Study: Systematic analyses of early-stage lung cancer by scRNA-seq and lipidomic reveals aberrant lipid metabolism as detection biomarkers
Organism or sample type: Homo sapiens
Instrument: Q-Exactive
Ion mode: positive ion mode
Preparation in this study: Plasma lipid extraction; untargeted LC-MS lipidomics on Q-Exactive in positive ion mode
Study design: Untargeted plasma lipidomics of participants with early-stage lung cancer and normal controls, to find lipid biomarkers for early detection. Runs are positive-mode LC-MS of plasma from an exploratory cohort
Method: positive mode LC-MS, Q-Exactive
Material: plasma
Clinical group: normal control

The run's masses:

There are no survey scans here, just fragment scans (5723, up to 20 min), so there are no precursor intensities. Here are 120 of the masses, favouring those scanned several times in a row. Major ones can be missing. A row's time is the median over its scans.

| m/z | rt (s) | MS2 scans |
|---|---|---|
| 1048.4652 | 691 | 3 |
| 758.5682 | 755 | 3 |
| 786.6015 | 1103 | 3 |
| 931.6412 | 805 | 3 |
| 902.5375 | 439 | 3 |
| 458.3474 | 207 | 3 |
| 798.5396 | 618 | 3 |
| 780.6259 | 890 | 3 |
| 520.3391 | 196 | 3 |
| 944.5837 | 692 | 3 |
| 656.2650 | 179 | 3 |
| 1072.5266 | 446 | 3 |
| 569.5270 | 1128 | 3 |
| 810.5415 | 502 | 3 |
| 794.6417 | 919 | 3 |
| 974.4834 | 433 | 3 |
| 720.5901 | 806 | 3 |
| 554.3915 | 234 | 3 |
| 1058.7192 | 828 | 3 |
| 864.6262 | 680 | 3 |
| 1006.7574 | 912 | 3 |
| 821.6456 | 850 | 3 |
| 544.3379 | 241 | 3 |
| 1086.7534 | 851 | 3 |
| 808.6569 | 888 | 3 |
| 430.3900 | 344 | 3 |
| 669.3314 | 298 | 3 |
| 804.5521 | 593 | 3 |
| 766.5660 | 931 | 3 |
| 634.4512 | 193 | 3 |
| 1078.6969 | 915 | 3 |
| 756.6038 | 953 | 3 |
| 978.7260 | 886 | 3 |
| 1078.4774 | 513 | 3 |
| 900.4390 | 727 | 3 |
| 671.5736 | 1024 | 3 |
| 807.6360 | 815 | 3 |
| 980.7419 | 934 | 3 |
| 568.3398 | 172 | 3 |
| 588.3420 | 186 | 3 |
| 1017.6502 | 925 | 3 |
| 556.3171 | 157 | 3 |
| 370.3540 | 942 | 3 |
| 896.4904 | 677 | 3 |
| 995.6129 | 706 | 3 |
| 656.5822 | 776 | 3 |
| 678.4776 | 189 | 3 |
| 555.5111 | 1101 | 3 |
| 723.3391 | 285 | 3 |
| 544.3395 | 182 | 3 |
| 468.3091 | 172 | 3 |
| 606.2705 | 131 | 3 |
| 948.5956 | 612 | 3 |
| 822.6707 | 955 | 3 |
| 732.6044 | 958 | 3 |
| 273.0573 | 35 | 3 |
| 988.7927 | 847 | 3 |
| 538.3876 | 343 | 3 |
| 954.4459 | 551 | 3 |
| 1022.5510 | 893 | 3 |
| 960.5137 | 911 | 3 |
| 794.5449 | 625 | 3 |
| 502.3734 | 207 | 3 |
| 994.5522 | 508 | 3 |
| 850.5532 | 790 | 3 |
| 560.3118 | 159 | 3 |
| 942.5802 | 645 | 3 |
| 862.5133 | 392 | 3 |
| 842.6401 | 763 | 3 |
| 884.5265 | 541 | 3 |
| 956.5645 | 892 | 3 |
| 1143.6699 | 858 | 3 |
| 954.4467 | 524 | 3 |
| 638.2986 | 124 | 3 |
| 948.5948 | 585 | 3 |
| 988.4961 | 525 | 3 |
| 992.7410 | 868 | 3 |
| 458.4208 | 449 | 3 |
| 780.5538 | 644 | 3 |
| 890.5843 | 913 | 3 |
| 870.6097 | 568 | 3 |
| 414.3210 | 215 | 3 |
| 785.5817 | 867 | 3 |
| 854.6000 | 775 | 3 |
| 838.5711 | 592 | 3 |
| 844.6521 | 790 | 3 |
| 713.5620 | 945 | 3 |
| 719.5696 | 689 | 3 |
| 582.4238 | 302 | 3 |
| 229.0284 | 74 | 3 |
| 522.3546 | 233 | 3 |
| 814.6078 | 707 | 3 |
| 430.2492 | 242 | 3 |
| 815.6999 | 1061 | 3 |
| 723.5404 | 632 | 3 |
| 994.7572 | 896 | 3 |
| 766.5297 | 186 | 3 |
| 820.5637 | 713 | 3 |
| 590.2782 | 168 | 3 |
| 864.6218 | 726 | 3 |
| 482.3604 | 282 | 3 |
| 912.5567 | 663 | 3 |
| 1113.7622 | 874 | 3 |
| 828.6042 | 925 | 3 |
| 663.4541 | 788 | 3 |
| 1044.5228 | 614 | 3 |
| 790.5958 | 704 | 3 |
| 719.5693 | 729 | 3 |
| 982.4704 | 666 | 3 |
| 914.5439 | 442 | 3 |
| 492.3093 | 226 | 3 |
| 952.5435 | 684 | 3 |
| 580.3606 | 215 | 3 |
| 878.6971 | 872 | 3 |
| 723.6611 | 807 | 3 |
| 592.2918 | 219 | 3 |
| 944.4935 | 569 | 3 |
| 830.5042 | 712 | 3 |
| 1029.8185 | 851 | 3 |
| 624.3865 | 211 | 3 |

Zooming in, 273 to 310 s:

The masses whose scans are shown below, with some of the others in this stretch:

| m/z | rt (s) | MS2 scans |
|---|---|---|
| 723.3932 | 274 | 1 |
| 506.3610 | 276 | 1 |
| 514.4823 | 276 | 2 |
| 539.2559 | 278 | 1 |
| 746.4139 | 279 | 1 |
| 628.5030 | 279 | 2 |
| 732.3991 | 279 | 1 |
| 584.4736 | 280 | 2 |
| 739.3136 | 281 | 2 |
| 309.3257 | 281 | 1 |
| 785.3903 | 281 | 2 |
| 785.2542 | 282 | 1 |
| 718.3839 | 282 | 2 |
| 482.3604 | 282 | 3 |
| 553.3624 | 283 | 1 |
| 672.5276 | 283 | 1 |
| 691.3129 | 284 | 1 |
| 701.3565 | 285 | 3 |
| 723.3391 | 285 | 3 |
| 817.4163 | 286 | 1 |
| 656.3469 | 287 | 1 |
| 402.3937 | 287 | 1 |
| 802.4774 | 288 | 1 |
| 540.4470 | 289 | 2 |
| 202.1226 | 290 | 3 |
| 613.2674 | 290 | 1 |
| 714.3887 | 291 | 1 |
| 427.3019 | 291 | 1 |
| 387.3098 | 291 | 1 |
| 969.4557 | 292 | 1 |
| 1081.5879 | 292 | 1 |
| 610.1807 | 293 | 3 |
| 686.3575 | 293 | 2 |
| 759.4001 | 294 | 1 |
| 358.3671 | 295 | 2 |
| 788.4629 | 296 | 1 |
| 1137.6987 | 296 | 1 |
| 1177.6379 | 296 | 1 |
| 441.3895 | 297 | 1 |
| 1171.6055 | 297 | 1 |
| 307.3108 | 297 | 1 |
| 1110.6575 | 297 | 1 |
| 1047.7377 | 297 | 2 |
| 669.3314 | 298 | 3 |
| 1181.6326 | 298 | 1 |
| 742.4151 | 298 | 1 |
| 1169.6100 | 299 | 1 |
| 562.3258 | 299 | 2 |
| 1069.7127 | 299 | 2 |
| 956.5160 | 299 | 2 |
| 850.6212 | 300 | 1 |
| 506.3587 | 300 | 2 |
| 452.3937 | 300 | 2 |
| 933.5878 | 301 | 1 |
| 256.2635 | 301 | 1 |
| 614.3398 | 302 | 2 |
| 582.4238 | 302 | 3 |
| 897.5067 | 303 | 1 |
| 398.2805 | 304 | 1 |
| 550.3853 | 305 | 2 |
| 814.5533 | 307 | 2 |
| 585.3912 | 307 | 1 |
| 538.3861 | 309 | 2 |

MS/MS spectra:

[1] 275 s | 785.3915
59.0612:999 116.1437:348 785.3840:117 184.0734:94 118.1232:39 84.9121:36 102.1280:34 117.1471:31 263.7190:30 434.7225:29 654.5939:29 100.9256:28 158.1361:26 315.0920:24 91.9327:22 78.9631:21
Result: Small ions: 116.1437 C7H18N+, 59.0612 C2H7N2+.

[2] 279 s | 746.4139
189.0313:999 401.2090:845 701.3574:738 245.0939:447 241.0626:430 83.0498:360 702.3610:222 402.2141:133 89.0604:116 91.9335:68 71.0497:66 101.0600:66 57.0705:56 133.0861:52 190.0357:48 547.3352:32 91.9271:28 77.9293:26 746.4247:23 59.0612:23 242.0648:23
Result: Mass differences fit C2H7N to 701.3574. Small ions: 89.0604 C4H9O2+, 57.0705 C4H9+.

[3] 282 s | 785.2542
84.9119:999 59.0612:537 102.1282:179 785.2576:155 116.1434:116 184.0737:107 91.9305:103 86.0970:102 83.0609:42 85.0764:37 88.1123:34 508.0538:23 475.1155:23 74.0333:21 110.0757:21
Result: Small ions: 116.1434 C7H18N+, 102.1282 C6H16N+, 86.0970 C5H12N+, 59.0612 C2H7N2+.

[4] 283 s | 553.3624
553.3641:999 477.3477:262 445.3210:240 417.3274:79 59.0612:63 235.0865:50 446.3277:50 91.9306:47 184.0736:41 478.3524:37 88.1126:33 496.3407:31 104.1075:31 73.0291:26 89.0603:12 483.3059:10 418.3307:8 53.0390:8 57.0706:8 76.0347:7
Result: Small ions: 104.1075 C5H14NO+, 88.1126 C5H14N+, 73.0291 C3H5O2+, 59.0612 C2H7N2+. Candidate ion formulas, none certain: C33H49N2O5+ 0.10.

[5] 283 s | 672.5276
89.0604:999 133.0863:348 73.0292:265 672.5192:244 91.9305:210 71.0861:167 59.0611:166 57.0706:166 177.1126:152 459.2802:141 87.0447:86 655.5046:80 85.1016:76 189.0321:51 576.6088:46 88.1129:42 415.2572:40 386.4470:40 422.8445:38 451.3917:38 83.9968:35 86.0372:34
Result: Tentative composition C34H74NO11+. This scan alone may not settle the call.
Structure candidates for C34H70O11 [M+NH4]+, most likely first:
  0.25 CCCCCCCCCCCCCCOCCOCCOCCOCCOCCOCCOCCOCCOCCOCCO
  0.09 CCCCCCCCOCCOCCOCCOCCOCCOCCOCCOCCOCCOCCOCCCCCC
  0.66 not listed
Peak formulas, by exact mass:
  655.5046 C34H71O11+
  459.2802 C20H43O11+
  415.2572 C18H39O10+
  177.1126 C8H17O4+
  133.0863 C6H13O3+
  89.0604 C4H9O2+
  87.0447 C4H7O2+
  85.1016 C6H13+
  73.0292 C3H5O2+
  71.0861 C5H11+
  57.0706 C4H9+

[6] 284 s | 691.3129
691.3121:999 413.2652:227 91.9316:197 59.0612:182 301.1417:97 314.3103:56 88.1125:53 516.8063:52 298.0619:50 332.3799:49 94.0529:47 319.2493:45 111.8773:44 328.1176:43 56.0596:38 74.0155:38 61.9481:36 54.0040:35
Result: Tentative composition C34H54NaO9P2+. Another ion of the same compound would help confirm this.

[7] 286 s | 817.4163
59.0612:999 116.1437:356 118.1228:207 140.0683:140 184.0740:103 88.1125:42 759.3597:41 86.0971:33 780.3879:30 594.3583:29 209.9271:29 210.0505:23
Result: Small ions: 118.1228 C6H16NO+, 116.1437 C7H18N+, 59.0612 C2H7N2+.

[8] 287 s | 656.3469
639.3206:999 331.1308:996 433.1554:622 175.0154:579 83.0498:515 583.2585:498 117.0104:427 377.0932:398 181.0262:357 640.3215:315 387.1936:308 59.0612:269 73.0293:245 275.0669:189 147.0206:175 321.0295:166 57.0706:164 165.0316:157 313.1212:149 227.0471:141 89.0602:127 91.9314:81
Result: Mass differences fit NH3 to 639.3206. Small ions: 89.0602 C4H9O2+, 73.0293 C3H5O2+, 59.0612 C2H7N2+, 57.0706 C4H9+.

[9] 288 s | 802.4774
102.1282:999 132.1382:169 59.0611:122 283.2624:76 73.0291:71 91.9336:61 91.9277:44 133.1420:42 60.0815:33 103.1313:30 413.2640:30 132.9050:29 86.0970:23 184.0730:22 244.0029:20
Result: Small ions: 132.1382 C7H18NO+, 102.1282 C6H16N+, 73.0291 C3H5O2+, 59.0611 C2H7N2+.

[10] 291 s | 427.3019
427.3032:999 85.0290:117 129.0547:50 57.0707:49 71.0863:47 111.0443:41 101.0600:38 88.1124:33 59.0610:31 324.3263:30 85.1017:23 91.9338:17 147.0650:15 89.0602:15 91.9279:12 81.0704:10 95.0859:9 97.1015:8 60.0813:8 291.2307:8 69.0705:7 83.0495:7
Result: Ion C22H44NaO6+, likely [M+Na]+ of C22H44O6; structure open. Class: Glycerolipids. Another ion of the same compound would help confirm this.
Peak formulas, by exact mass:
  427.3032 C22H44NaO6+ precursor
  291.2307 C17H32NaO2+
  147.0650 C6H11O4+
  129.0547 C6H9O3+
  111.0443 C6H7O2+
  101.0600 C5H9O2+
  97.1015 C7H13+
  95.0859 C7H11+
  85.1017 C6H13+
  85.0290 C4H5O2+
  83.0495 C5H7O+
  81.0704 C6H9+
  71.0863 C5H11+
  69.0705 C5H9+
  57.0707 C4H9+

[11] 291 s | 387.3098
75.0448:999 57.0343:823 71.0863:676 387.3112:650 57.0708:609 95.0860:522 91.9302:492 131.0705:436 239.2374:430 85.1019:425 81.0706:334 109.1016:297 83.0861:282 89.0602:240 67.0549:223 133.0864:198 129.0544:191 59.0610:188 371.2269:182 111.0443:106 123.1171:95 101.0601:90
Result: Ion C22H43O5+, likely [M+H]+ of C22H42O5; structure open.
Peak formulas, by exact mass:
  387.3112 C22H43O5+ precursor
  239.2374 C16H31O+
  131.0705 C6H11O3+
  129.0544 C6H9O3+
  123.1171 C9H15+
  111.0443 C6H7O2+
  109.1016 C8H13+
  101.0601 C5H9O2+
  95.0860 C7H11+
  85.1019 C6H13+
  83.0861 C6H11+
  81.0706 C6H9+
  75.0448 C3H7O2+
  71.0863 C5H11+
  67.0549 C5H7+
  57.0708 C4H9+
  57.0343 C3H5O+

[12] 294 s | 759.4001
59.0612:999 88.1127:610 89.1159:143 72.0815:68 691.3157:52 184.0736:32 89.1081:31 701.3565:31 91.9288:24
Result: Small ions: 88.1127 C5H14N+, 72.0815 C4H10N+, 59.0612 C2H7N2+.

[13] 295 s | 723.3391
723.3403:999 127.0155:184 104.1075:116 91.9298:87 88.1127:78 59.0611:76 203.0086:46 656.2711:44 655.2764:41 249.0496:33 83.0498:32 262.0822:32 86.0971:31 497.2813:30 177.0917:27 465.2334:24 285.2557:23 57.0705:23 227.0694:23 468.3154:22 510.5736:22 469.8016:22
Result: Mass differences fit C5H8 to 655.2764. Small ions: 104.1075 C5H14NO+, 88.1127 C5H14N+, 86.0971 C5H12N+, 59.0611 C2H7N2+, 57.0705 C4H9+.

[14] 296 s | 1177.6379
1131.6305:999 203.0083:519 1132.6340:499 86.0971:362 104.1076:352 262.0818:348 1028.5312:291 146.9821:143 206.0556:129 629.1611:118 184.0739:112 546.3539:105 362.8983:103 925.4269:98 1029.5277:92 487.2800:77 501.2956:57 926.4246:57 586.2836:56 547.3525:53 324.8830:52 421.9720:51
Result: Small ions: 104.1076 C5H14NO+, 86.0971 C5H12N+.

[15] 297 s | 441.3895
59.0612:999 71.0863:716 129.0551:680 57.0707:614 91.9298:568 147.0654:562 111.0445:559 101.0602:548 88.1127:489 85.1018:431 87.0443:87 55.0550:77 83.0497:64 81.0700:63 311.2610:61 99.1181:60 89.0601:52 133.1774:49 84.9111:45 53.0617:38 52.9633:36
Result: Small ions: 99.1181 C7H15+, 89.0601 C4H9O2+, 88.1127 C5H14N+, 87.0443 C4H7O2+, 85.1018 C6H13+, 81.0700 C6H9+, 71.0863 C5H11+, 59.0612 C2H7N2+, 57.0707 C4H9+, 55.0550 C4H7+.

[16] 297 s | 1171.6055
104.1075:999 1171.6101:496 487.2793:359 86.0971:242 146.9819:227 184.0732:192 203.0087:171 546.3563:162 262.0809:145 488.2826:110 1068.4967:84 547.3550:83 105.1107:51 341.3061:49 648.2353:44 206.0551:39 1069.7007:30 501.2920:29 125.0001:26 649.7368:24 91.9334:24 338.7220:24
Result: Small ions: 104.1075 C5H14NO+, 86.0971 C5H12N+.

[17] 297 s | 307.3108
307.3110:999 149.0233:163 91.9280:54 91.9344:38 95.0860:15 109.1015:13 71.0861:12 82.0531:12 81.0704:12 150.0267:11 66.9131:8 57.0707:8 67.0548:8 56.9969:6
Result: Small ions: 109.1015 C8H13+, 95.0860 C7H11+, 81.0704 C6H9+, 71.0861 C5H11+.

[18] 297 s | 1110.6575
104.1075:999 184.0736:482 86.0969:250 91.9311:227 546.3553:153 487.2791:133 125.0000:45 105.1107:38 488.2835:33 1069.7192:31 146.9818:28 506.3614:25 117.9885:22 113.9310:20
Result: Small ions: 104.1075 C5H14NO+, 86.0969 C5H12N+.

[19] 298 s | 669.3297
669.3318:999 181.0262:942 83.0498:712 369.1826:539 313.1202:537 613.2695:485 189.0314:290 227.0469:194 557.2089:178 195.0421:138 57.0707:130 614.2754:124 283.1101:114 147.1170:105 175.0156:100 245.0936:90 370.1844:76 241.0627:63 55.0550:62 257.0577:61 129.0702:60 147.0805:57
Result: Ion C34H55O9P2+, likely [M+H]+ of C34H54O9P2; structure open.
Structure candidates for C34H54O9P2 [M+H]+, most likely first:
  0.19 COP(=O)(OCC1(CO)COP(=O)(Oc2ccc(C(C)(C)C)cc2C(C)(C)C)OC1)Oc1ccc(C(C)(C)C)cc1C(C)(C)C (in silico)
  0.81 not listed
Peak formulas, by exact mass:
  669.3318 C34H55O9P2+ precursor
  613.2695 C30H47O9P2+
  557.2089 C26H39O9P2+
  369.1826 C19H30O5P+
  313.1202 C15H22O5P+
  283.1101 C14H20O4P+
  257.0577 C11H14O5P+
  245.0936 C11H18O4P+
  241.0627 C11H14O4P+
  227.0469 C10H12O4P+
  195.0421 C6H12O5P+
  189.0314 C7H10O4P+
  181.0262 C5H10O5P+
  175.0156 C6H8O4P+
  147.1170 C11H15+
  147.0805 C10H11O+
  129.0702 C10H9+
  83.0498 C5H7O+
  57.0707 C4H9+
  55.0550 C4H7+

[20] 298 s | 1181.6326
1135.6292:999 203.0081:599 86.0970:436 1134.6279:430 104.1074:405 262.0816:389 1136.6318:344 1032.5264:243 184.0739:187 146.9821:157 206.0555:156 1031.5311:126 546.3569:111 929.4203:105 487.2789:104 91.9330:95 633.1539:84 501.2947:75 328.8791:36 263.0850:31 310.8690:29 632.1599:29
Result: Mass differences fit CH2O2 to 1135.6292. Small ions: 104.1074 C5H14NO+, 86.0970 C5H12N+.

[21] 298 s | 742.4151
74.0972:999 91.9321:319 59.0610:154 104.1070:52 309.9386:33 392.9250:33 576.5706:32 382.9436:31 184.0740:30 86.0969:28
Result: Small ions: 104.1070 C5H14NO+, 74.0972 C4H12N+, 59.0610 C2H7N2+.

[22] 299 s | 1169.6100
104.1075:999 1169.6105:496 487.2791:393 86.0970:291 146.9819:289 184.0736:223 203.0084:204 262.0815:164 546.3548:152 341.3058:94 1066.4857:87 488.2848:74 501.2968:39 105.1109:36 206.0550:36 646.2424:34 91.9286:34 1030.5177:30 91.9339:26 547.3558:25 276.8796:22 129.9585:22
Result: Small ions: 104.1075 C5H14NO+, 86.0970 C5H12N+.

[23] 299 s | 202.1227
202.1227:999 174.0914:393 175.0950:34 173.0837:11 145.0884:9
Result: Tentatively 6-ethoxy-2,4-dimethylquinoline, CCOc1ccc2nc(C)cc(C)c2c1 (C13H15NO, [M+H]+). Class: Quinolines and derivatives.
Structure candidates for C13H15NO [M+H]+, most likely first:
  0.67 6-ethoxy-2,4-dimethylquinoline, CCOc1ccc2nc(C)cc(C)c2c1
  0.33 not listed
Peak formulas, by exact mass:
  202.1227 C13H16NO+ precursor
  174.0914 C11H12NO+

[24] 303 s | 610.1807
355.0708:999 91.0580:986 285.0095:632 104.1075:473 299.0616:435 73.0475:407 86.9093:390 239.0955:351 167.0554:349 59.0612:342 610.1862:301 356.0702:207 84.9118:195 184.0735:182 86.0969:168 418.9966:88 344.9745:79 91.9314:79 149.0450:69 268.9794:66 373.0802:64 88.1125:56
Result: Likely siloxane background ion.

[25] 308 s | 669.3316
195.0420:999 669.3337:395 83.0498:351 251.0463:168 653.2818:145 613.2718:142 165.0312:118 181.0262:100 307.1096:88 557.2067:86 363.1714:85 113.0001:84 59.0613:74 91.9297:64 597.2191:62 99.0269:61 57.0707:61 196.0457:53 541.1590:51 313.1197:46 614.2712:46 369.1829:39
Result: Ion C34H55O9P2+, likely [M+H]+ of C34H54O9P2; structure open. This scan alone may not settle the call.
Structure candidates for C34H54O9P2 [M+H]+, most likely first:
  0.15 COP(=O)(OCC1(CO)COP(=O)(Oc2ccc(C(C)(C)C)cc2C(C)(C)C)OC1)Oc1ccc(C(C)(C)C)cc1C(C)(C)C (in silico)
  0.85 not listed
Peak formulas, by exact mass:
  669.3337 C34H55O9P2+ precursor
  613.2718 C30H47O9P2+
  557.2067 C26H39O9P2+
  313.1197 C15H22O5P+
  195.0420 C6H12O5P+
  181.0262 C5H10O5P+
  165.0312 C5H10O4P+
  113.0001 CH6O4P+
  83.0498 C5H7O+
  57.0707 C4H9+

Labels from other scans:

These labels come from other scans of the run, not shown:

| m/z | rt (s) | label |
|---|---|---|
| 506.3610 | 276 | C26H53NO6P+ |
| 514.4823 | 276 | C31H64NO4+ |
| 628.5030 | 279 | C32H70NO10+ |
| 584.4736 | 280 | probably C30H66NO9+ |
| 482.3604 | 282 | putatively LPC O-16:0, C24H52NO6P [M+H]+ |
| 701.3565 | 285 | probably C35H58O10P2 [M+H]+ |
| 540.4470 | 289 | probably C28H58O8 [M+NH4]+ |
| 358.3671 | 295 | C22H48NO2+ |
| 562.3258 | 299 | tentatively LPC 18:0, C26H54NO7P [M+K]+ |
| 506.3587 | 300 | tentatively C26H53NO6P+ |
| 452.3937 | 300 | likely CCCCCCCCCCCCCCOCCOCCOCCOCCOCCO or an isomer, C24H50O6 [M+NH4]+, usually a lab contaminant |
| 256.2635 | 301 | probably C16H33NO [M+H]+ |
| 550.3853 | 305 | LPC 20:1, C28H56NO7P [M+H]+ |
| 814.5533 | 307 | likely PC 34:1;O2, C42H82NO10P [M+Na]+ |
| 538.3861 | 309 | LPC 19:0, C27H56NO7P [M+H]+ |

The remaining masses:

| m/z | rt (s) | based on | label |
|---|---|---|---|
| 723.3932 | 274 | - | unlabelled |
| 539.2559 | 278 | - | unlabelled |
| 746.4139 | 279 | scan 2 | unlabelled |
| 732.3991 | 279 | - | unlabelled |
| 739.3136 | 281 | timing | probably [M+K]+ of the molecule that gives 701.3565 (C35H58O10P2) |
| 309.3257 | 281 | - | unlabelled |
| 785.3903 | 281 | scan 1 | unlabelled |
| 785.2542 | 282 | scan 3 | unlabelled |
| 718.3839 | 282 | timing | probably [M+NH4]+ of the molecule that gives 701.3565 (C35H58O10P2) |
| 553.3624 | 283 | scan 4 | unlabelled |
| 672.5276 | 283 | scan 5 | tentatively C34H74NO11+ |
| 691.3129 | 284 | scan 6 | tentatively C34H54NaO9P2+ |
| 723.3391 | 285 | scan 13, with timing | probably [M+Na]+ of the molecule that gives 701.3565 (C35H58O10P2) |
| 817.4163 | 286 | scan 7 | unlabelled |
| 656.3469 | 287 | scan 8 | unlabelled |
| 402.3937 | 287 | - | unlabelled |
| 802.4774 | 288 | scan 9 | unlabelled |
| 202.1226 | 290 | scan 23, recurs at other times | tentatively 6-ethoxy-2,4-dimethylquinoline, C13H15NO [M+H]+ (perhaps background, or a peak's tail) |
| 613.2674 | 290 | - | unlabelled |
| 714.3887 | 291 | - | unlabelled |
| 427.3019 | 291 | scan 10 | probably C22H44O6 [M+Na]+ |
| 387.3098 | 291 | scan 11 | probably C22H42O5 [M+H]+ |
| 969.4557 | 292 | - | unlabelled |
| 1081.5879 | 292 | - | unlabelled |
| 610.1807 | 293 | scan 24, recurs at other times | probably a siloxane background ion (perhaps background, or a peak's tail) |
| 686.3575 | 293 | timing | probably [M+NH4]+ of the molecule that gives 669.3314 (C34H54O9P2) |
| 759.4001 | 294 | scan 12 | unlabelled |
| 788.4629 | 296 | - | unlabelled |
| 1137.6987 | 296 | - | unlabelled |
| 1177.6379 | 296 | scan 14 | unlabelled |
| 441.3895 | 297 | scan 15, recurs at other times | unlabelled (perhaps background, or a peak's tail) |
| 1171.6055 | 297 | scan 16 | unlabelled |
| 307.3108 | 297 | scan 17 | unlabelled |
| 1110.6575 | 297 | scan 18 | unlabelled |
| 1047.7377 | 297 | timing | probably [2M+H]+ of the molecule that gives 562.3258 (tentatively LPC 18:0) |
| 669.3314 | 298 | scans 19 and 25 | probably C34H54O9P2 [M+H]+ |
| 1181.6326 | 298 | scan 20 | unlabelled |
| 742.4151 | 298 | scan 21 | unlabelled |
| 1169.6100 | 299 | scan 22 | unlabelled |
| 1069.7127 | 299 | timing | probably [2M+Na]+ of the molecule that gives 562.3258 (tentatively LPC 18:0) |
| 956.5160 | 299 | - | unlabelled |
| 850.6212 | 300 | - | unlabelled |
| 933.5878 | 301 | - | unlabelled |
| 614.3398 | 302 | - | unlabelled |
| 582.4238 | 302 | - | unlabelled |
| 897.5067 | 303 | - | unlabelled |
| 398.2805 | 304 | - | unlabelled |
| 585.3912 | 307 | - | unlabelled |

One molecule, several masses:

- At 285 s, 4 masses probably come from one molecule, C35H58O10P2: 701.3565 [M+H]+, 723.3391 [M+Na]+, 718.3839 [M+NH4]+ and 739.3136 [M+K]+.
- At 298 s, 2 masses probably come from one molecule, C34H54O9P2: 669.3314 [M+H]+ and 686.3575 [M+NH4]+.
- At 299 s, 3 masses probably come from one molecule, tentatively LPC 18:0 (C26H54NO7P): 562.3258 [M+K]+, 1047.7377 [2M+H]+ and 1069.7127 [2M+Na]+.